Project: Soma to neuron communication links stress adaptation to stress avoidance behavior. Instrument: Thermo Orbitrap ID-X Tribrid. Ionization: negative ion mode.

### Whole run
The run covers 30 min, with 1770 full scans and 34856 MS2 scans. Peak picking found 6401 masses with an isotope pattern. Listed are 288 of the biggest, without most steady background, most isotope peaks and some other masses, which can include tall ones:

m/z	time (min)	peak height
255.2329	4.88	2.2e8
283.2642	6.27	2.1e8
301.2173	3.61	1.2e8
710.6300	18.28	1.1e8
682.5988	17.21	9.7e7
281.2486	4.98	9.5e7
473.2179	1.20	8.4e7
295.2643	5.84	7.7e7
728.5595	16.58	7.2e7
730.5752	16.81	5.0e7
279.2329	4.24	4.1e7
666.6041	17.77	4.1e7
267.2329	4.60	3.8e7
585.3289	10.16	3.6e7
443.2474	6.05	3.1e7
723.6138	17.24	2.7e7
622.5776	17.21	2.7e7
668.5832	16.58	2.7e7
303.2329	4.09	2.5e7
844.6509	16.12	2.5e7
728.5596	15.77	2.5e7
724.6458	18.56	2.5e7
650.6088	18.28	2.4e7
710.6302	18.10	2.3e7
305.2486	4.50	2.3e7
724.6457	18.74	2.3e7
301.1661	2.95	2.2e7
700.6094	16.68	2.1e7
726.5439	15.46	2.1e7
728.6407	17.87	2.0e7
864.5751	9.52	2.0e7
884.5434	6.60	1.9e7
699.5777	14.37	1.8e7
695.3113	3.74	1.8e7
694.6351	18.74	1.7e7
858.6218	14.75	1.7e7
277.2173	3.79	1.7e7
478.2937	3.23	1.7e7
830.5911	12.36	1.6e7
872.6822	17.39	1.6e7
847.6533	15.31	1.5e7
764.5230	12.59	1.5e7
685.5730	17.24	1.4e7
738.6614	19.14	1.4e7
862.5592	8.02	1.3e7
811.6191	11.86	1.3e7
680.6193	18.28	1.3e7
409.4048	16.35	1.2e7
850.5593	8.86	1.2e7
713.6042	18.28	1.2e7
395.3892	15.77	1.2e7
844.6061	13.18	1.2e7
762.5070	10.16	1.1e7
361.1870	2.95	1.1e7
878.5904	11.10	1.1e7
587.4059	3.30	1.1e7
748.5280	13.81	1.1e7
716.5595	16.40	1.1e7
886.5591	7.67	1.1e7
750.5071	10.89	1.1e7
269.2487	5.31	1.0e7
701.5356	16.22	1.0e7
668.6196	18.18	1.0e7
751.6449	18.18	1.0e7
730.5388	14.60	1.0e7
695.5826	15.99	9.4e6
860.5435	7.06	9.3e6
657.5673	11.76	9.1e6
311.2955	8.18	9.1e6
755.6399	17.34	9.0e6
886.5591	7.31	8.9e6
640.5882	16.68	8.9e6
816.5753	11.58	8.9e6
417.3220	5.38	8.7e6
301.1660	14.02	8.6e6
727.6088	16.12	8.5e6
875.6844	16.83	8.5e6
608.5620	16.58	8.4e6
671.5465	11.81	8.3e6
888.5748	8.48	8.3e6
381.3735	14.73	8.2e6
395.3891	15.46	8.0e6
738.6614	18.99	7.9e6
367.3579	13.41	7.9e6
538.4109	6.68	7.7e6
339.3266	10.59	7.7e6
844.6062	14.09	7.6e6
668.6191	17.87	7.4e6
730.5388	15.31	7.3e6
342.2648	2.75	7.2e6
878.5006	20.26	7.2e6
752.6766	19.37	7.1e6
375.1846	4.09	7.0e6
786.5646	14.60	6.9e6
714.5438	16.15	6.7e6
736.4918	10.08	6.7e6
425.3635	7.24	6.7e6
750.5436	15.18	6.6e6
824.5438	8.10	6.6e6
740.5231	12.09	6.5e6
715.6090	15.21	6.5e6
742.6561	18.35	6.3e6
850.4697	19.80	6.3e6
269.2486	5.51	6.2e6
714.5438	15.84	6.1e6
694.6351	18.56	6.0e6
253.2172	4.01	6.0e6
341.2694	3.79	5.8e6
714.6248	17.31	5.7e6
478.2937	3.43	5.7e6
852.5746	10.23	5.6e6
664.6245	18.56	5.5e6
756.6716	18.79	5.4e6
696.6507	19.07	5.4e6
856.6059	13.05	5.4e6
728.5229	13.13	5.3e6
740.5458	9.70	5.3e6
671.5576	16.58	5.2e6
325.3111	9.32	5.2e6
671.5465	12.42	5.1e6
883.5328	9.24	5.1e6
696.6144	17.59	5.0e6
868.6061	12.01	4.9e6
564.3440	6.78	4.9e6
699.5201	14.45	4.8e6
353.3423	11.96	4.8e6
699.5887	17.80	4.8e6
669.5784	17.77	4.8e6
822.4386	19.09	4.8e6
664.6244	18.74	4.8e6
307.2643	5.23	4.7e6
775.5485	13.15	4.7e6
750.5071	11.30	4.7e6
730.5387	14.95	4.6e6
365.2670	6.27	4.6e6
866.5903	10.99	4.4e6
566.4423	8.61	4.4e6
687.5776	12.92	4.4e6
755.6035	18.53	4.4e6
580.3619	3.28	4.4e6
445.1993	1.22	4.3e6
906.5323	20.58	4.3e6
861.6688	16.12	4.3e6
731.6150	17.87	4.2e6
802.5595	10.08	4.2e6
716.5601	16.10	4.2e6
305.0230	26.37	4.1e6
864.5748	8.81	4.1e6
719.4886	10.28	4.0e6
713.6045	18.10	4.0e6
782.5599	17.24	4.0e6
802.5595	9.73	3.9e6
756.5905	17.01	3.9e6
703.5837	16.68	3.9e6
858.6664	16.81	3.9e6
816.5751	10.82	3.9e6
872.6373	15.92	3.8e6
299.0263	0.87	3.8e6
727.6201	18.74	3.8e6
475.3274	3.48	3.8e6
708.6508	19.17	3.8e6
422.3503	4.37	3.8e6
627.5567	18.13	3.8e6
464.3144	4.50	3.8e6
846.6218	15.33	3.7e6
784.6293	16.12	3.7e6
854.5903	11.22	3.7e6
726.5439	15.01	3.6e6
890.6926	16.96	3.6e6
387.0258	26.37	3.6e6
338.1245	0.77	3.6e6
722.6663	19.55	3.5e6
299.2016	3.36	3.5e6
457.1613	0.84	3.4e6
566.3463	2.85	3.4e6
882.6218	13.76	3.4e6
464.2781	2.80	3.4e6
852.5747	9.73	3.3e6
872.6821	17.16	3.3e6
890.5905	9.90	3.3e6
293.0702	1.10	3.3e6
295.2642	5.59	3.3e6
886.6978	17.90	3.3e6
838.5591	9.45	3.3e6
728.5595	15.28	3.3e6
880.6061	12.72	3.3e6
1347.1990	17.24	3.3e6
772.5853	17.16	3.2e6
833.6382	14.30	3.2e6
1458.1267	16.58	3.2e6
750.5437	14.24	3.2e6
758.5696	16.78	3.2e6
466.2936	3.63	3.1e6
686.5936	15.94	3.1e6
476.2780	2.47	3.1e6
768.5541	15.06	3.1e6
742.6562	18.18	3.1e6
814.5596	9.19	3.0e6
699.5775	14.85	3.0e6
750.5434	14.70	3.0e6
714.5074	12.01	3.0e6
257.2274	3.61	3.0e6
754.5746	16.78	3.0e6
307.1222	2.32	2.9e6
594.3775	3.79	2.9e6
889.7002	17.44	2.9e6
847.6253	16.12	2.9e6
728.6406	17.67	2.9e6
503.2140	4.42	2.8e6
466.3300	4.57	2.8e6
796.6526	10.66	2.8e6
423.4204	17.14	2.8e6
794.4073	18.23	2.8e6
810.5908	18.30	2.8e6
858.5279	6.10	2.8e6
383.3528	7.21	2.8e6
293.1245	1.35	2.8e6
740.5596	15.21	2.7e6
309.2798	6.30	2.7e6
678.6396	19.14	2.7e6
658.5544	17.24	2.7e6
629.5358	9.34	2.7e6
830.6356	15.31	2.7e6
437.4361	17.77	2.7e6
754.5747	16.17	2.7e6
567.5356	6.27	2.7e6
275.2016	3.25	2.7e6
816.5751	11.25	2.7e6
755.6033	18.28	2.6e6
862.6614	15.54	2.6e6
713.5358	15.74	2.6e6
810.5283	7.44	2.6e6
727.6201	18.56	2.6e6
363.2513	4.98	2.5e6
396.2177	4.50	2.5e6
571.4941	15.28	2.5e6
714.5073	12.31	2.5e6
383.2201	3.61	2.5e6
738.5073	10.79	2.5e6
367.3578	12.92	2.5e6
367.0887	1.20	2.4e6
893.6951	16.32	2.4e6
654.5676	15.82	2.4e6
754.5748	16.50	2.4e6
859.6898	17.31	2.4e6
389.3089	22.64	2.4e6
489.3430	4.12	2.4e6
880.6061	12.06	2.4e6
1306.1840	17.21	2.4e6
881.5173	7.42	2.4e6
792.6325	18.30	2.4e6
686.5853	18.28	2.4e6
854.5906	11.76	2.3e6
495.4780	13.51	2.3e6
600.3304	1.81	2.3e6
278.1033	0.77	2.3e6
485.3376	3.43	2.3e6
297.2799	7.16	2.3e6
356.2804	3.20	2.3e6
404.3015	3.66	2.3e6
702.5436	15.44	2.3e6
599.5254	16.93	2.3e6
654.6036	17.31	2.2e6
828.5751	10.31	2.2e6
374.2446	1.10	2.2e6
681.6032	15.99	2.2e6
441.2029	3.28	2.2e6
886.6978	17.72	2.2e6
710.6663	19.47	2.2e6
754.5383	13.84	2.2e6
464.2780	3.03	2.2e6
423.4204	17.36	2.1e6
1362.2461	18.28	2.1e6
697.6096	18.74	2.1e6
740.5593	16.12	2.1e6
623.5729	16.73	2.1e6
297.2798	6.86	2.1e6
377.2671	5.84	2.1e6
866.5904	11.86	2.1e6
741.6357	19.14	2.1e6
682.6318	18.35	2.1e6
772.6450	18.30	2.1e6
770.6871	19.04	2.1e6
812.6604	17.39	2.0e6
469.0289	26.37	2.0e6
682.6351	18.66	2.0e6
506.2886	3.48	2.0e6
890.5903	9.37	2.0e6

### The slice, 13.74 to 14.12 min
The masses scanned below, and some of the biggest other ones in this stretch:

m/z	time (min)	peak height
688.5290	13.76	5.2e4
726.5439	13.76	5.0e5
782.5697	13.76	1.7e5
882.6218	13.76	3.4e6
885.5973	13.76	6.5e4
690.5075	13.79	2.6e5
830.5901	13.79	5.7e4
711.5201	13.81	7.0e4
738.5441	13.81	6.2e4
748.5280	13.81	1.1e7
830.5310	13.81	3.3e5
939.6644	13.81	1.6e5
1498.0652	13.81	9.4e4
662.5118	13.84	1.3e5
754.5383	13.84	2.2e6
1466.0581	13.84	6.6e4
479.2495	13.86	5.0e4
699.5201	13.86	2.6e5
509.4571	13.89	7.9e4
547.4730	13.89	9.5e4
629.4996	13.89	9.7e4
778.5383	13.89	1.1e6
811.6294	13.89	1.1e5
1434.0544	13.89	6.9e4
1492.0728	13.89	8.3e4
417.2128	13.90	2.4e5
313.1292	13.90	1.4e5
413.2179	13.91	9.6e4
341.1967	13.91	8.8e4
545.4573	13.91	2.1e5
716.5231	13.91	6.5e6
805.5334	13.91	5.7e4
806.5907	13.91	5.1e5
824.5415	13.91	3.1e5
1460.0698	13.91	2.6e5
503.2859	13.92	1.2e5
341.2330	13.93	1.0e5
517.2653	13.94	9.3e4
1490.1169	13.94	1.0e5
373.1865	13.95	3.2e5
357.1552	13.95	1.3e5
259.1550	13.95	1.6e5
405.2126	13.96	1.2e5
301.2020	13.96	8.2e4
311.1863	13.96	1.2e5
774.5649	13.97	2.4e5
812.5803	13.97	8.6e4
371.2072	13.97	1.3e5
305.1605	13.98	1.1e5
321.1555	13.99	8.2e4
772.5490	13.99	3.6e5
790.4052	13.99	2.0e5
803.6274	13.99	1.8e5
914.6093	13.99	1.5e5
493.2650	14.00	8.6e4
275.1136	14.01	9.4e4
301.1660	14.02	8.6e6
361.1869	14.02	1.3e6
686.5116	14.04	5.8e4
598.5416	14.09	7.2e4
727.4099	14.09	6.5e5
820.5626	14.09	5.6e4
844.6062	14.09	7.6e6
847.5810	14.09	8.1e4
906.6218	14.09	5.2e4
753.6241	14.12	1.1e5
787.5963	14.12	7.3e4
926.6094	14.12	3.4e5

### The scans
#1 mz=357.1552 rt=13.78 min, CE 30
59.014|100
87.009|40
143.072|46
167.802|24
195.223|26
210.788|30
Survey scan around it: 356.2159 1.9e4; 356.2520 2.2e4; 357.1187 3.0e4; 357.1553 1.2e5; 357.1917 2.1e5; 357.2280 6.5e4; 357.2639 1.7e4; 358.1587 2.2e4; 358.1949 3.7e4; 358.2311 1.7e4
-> Ion formula C17H25O8-; adduct and structure open.
Peak assignments:
  59.014 C2H3O2-
  87.009 C3H3O3-
  143.072 C7H11O3-

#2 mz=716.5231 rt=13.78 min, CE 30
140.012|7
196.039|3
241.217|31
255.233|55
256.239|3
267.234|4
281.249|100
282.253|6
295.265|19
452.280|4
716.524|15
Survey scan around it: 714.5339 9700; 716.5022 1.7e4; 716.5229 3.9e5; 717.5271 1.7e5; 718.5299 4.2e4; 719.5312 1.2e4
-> Level 3: PE 34:1 | C39H76NO8P | [M-H]-.
Peak assignments:
  140.012 C2H7NO4P-
  241.217 C15H29O2-
  255.233 C16H31O2-
  267.234 C17H31O2-
  281.249 C18H33O2-
  295.265 C19H35O2-
  716.524 precursor

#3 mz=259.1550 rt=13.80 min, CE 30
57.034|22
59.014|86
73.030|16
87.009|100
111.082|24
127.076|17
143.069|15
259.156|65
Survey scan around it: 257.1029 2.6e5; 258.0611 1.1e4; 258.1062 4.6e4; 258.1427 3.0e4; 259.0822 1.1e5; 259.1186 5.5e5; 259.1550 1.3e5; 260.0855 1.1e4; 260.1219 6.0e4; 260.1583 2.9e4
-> Ion formula C13H23O5-; adduct and structure open.
Peak assignments:
  57.034 C3H5O-
  59.014 C2H3O2-
  73.030 C3H5O2- (loss of C10H18O3)
  87.009 C3H3O3- (loss of C10H20O2)
  111.082 C7H11O- (loss of C6H12O4)
  127.076 C7H11O2- (loss of C6H12O3)
  259.156 precursor

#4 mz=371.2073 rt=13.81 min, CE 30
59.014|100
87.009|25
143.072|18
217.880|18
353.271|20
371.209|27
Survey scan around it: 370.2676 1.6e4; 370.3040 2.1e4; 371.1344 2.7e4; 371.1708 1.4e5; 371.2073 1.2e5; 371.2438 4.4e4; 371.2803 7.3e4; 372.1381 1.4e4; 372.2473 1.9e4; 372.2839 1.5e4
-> Ion formula C19H31O7-; adduct and structure open.
Peak assignments:
  59.014 C2H3O2-
  87.009 C3H3O3-
  143.072 C7H11O3-
  371.209 precursor

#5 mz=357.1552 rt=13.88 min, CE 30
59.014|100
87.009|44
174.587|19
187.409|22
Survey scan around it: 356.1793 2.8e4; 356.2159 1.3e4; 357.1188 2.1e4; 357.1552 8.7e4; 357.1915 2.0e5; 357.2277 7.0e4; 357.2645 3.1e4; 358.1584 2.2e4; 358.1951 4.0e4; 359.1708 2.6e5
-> Ion formula C17H25O8-; adduct and structure open. The spectrum may be mixed.
Peak assignments:
  59.014 C2H3O2-
  87.009 C3H3O3-

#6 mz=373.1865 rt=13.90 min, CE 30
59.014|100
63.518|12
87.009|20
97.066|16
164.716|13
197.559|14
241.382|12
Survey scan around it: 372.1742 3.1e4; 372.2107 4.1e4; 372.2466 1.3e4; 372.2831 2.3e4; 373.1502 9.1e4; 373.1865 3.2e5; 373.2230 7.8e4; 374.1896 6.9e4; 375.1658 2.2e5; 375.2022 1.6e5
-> Ion formula C18H29O8-; adduct and structure open.
Peak assignments:
  59.014 C2H3O2-
  87.009 C3H3O3-
  97.066 C6H9O-

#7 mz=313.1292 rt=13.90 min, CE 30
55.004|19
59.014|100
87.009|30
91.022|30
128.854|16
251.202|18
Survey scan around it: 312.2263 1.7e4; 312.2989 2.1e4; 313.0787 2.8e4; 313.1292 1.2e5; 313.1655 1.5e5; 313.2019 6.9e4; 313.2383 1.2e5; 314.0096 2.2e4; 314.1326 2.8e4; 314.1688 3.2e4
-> Ion formula probably C15H21O7-. This scan alone may not settle the call. The spectrum may be mixed.
Peak assignments:
  59.014 C2H3O2-
  87.009 C3H3O3-

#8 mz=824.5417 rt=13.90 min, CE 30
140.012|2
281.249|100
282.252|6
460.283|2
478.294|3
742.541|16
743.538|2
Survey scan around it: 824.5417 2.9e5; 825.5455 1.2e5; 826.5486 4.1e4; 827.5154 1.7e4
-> Ion formula probably C43H80NNaO10P-. Another ion of the same compound would help confirm this.
Peak assignments:
  281.249 C18H33O2-
  742.541 C41H77NO8P- (loss of C2H3NaO2)

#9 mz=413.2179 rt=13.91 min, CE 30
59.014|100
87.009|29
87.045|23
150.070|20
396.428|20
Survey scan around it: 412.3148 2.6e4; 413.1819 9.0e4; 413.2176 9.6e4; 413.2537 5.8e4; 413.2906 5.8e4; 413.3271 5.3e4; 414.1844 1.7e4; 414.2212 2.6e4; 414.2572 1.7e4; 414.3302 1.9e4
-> Ion formula probably C21H33O8-. The spectrum may be mixed.
Peak assignments:
  59.014 C2H3O2-
  87.009 C3H3O3-
  87.045 C4H7O2-

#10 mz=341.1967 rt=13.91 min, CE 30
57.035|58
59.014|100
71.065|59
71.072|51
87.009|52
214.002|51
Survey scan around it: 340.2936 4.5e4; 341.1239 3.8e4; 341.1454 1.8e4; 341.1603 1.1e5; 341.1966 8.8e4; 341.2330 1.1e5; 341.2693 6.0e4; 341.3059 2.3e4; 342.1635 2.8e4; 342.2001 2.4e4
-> Ion formula probably C18H29O6-. The spectrum may be mixed.
Peak assignments:
  57.035 C3H5O-
  59.014 C2H3O2-
  87.009 C3H3O3-

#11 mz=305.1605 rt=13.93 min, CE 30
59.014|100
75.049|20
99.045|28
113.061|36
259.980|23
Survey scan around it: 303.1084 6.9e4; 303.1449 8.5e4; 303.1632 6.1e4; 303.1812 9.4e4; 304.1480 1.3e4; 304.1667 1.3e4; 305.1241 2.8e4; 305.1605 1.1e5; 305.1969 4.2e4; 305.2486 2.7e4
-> Ion formula probably C14H25O7-.
Peak assignments:
  59.014 C2H3O2-
  99.045 C5H7O2-
  113.061 C6H9O2- (loss of C8H16O5)

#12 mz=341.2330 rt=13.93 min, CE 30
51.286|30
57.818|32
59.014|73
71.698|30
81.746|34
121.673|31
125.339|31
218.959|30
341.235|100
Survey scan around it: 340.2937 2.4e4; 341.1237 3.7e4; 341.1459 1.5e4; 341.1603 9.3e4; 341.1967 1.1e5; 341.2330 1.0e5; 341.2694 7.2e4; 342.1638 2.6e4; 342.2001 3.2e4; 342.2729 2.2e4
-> Ion formula C19H33O5-; adduct and structure open. This scan alone may not settle the call. Some main peaks are unassigned, so the spectrum may be mixed. The spectrum may be mixed.

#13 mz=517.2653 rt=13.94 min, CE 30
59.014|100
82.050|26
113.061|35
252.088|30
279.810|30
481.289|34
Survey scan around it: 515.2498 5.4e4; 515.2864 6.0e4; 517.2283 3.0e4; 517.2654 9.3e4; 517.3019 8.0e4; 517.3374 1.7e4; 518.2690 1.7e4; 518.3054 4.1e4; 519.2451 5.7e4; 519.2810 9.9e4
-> Ion formula probably C25H41O11-. Another ion of the same compound would help confirm this. The spectrum may be mixed.
Peak assignments:
  59.014 C2H3O2-
  113.061 C6H9O2-

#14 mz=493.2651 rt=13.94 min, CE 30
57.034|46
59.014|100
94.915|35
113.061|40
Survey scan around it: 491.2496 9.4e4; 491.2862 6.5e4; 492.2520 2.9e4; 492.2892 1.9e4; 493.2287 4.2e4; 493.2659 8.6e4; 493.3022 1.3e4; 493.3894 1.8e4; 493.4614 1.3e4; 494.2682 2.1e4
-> Ion formula probably C23H41O11-.
Peak assignments:
  57.034 C3H5O-
  59.014 C2H3O2-
  113.061 C6H9O2-

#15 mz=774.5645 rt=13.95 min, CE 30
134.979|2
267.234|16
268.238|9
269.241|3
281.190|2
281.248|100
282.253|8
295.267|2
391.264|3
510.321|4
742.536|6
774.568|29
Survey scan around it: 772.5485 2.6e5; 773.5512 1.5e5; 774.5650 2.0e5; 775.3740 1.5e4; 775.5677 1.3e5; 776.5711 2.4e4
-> Tentatively the lipid PS O-36:1 (C42H82NO9P, [M-H]-).
Peak assignments:
  267.234 C17H31O2-
  281.248 C18H33O2-
  774.568 precursor

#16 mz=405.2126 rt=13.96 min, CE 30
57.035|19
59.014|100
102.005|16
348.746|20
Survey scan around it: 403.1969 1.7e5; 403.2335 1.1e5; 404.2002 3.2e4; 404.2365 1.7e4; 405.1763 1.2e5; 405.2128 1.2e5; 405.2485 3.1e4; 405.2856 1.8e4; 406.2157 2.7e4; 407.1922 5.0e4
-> Ion formula probably C19H33O9-. The spectrum may be mixed.
Peak assignments:
  57.035 C3H5O-
  59.014 C2H3O2-

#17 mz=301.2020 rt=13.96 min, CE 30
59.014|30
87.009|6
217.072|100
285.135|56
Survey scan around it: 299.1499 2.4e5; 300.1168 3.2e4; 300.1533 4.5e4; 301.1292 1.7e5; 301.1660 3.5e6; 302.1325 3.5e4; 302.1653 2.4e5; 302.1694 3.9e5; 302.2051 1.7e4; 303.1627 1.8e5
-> Ion formula probably C16H29O5-. This scan alone may not settle the call. The spectrum may be mixed.

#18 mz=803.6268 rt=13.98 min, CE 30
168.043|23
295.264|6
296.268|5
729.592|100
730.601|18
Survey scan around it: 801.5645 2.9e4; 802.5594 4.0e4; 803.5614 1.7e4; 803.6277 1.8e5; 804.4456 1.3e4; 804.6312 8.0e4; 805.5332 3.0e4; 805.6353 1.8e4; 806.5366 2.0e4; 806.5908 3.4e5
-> Likely formula C42H85N2O6P ([M+CH3COO]-, ion C44H88N2O8P-).
Peak assignments:
  168.043 C4H11NO4P-
  295.264 C19H35O2-
  729.592 C41H82N2O6P- (loss of C3H6O2)

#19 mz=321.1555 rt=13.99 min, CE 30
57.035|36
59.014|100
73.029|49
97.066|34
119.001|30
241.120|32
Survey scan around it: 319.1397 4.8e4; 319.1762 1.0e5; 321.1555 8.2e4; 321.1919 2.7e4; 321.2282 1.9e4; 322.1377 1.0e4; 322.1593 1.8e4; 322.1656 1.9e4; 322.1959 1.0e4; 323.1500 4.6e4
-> Ion formula probably C14H25O8-. This scan alone may not settle the call.
Peak assignments:
  57.035 C3H5O-
  59.014 C2H3O2-
  73.029 C3H5O2-
  97.066 C6H9O-

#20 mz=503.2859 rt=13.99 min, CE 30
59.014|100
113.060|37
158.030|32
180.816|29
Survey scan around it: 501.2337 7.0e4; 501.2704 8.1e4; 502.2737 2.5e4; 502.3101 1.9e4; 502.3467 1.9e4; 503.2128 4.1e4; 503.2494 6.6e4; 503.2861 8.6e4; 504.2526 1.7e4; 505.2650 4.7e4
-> Ion formula probably C25H43O10-. Another ion of the same compound would help confirm this. The spectrum may be mixed.
Peak assignments:
  59.014 C2H3O2-
  113.060 C6H9O2-

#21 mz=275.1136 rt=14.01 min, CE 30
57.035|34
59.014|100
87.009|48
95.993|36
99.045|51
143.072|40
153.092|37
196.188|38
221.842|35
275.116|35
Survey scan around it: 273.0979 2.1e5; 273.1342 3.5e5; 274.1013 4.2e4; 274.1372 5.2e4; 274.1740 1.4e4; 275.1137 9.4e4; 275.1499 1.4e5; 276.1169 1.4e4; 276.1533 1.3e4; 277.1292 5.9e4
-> Ion formula probably C12H19O7-. This scan alone may not settle the call. The spectrum may be mixed.
Peak assignments:
  57.035 C3H5O-
  59.014 C2H3O2-
  87.009 C3H3O3- (loss of C9H16O4)
  99.045 C5H7O2- (loss of C7H12O5)
  143.072 C7H11O3- (loss of C5H8O4)
  153.092 C9H13O2- (loss of C3H6O5)
  275.116 precursor

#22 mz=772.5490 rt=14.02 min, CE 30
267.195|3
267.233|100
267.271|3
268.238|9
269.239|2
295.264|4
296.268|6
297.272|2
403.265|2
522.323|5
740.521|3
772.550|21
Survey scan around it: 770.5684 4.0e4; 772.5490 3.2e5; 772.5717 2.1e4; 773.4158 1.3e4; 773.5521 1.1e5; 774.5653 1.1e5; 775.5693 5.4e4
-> Likely formula C42H80NO9P ([M-H]-, ion C42H79NO9P-).
Peak assignments:
  267.233 C17H31O2-
  295.264 C19H35O2-
  772.550 precursor

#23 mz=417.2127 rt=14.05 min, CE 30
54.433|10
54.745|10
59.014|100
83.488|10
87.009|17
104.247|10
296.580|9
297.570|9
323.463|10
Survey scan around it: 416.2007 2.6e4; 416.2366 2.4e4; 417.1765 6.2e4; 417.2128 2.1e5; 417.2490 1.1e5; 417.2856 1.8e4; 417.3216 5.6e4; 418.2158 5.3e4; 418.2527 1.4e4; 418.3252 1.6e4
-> Ion formula C20H33O9-; adduct and structure open. The spectrum may be mixed.
Peak assignments:
  59.014 C2H3O2-
  87.009 C3H3O3-

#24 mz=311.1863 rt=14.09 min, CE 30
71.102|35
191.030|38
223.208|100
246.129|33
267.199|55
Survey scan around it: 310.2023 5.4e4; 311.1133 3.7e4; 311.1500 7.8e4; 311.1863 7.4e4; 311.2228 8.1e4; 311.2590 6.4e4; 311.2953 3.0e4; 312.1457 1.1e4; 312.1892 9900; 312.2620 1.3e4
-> Likely formula C17H28O5 ([M-H]-, ion C17H27O5-). The spectrum may be mixed.

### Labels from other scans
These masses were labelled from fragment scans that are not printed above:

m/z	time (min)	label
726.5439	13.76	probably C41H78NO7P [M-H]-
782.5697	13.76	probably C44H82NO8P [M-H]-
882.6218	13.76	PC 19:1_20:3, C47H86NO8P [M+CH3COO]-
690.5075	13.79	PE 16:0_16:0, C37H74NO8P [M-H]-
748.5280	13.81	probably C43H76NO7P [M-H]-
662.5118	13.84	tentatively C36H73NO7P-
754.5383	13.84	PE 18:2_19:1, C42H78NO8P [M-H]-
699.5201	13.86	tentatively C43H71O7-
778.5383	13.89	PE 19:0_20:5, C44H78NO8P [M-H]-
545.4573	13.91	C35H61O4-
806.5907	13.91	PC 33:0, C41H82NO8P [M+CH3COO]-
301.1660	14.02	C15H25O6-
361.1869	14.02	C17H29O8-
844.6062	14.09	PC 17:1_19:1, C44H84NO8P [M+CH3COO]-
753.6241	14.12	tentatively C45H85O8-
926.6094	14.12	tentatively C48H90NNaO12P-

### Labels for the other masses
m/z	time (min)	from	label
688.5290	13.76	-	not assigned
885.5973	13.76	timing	probably [M+NO3]- of the molecule that gives 882.6218 (PC 19:1_20:3)
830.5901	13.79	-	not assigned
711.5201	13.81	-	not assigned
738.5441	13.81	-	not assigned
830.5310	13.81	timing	probably [M-H+CH3COONa]- of the molecule that gives 748.5280 (C43H76NO7P)
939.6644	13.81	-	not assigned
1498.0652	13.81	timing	probably [2M-H]- of the molecule that gives 748.5280 (C43H76NO7P)
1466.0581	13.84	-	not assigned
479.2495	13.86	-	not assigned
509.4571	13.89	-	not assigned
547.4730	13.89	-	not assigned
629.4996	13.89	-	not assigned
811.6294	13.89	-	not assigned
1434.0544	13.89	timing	probably [2M-H]- of the molecule that gives 716.5231 (PE 34:1)
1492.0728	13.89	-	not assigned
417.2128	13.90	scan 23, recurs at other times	C20H33O9- (the spectrum may be mixed) (perhaps background, or a peak's tail)
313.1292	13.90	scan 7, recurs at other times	tentatively C15H21O7- (the spectrum may be mixed) (perhaps background, or a peak's tail)
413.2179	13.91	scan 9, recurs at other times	tentatively C21H33O8- (the spectrum may be mixed) (perhaps background, or a peak's tail)
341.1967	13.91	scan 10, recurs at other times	tentatively C18H29O6- (the spectrum may be mixed) (perhaps background, or a peak's tail)
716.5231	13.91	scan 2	PE 34:1, C39H76NO8P [M-H]-
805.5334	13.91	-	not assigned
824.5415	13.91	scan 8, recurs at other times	tentatively C43H80NNaO10P- (perhaps background, or a peak's tail)
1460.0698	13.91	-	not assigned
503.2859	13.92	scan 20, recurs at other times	tentatively C25H43O10- (the spectrum may be mixed) (perhaps background, or a peak's tail)
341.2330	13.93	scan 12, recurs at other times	probably C19H33O5- (the spectrum may be mixed) (perhaps background, or a peak's tail)
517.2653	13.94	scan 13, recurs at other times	tentatively C25H41O11- (the spectrum may be mixed) (perhaps background, or a peak's tail)
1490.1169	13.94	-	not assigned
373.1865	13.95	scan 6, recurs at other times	C18H29O8- (perhaps background, or a peak's tail)
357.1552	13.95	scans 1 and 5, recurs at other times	C17H25O8- (perhaps background, or a peak's tail)
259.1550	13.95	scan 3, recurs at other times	C13H23O5- (perhaps background, or a peak's tail)
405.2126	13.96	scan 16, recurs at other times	tentatively C19H33O9- (the spectrum may be mixed) (perhaps background, or a peak's tail)
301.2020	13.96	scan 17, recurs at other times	tentatively C16H29O5- (the spectrum may be mixed) (perhaps background, or a peak's tail)
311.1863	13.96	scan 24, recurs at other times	probably C17H28O5 [M-H]- (the spectrum may be mixed) (perhaps background, or a peak's tail)
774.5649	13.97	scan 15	tentatively PS O-36:1, C42H82NO9P [M-H]-
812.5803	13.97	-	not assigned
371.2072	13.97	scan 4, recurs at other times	C19H31O7- (perhaps background, or a peak's tail)
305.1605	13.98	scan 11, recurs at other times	tentatively C14H25O7- (perhaps background, or a peak's tail)
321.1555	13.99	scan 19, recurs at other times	tentatively C14H25O8- (perhaps background, or a peak's tail)
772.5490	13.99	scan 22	probably C42H80NO9P [M-H]-
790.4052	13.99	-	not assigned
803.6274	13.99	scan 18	probably C42H85N2O6P [M+CH3COO]-
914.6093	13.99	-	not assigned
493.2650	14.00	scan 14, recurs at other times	tentatively C23H41O11- (perhaps background, or a peak's tail)
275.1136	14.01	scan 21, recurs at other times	tentatively C12H19O7- (the spectrum may be mixed) (perhaps background, or a peak's tail)
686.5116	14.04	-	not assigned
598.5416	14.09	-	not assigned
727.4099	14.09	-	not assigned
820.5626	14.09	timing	probably [M+Cl]- of the molecule that gives 844.6062 (PC 17:1_19:1)
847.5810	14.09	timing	probably [M+NO3]- of the molecule that gives 844.6062 (PC 17:1_19:1)
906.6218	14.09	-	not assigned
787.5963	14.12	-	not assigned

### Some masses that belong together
- At 13.76 min, 2 masses probably come from one molecule, PC 19:1_20:3 (C47H86NO8P): 882.6218 [M+CH3COO]- and 885.5973 [M+NO3]-.
- At 13.81 min, 3 masses probably come from one molecule, C43H76NO7P: 748.5280 [M-H]-, 830.5310 [M-H+CH3COONa]- and 1498.0652 [2M-H]-.
- At 13.91 min, 2 masses probably come from one molecule, PE 34:1 (C39H76NO8P): 716.5231 [M-H]- and 1434.0544 [2M-H]-.
- At 14.09 min, 3 masses probably come from one molecule, PC 17:1_19:1 (C44H84NO8P): 844.6062 [M+CH3COO]-, 820.5626 [M+Cl]- and 847.5810 [M+NO3]-.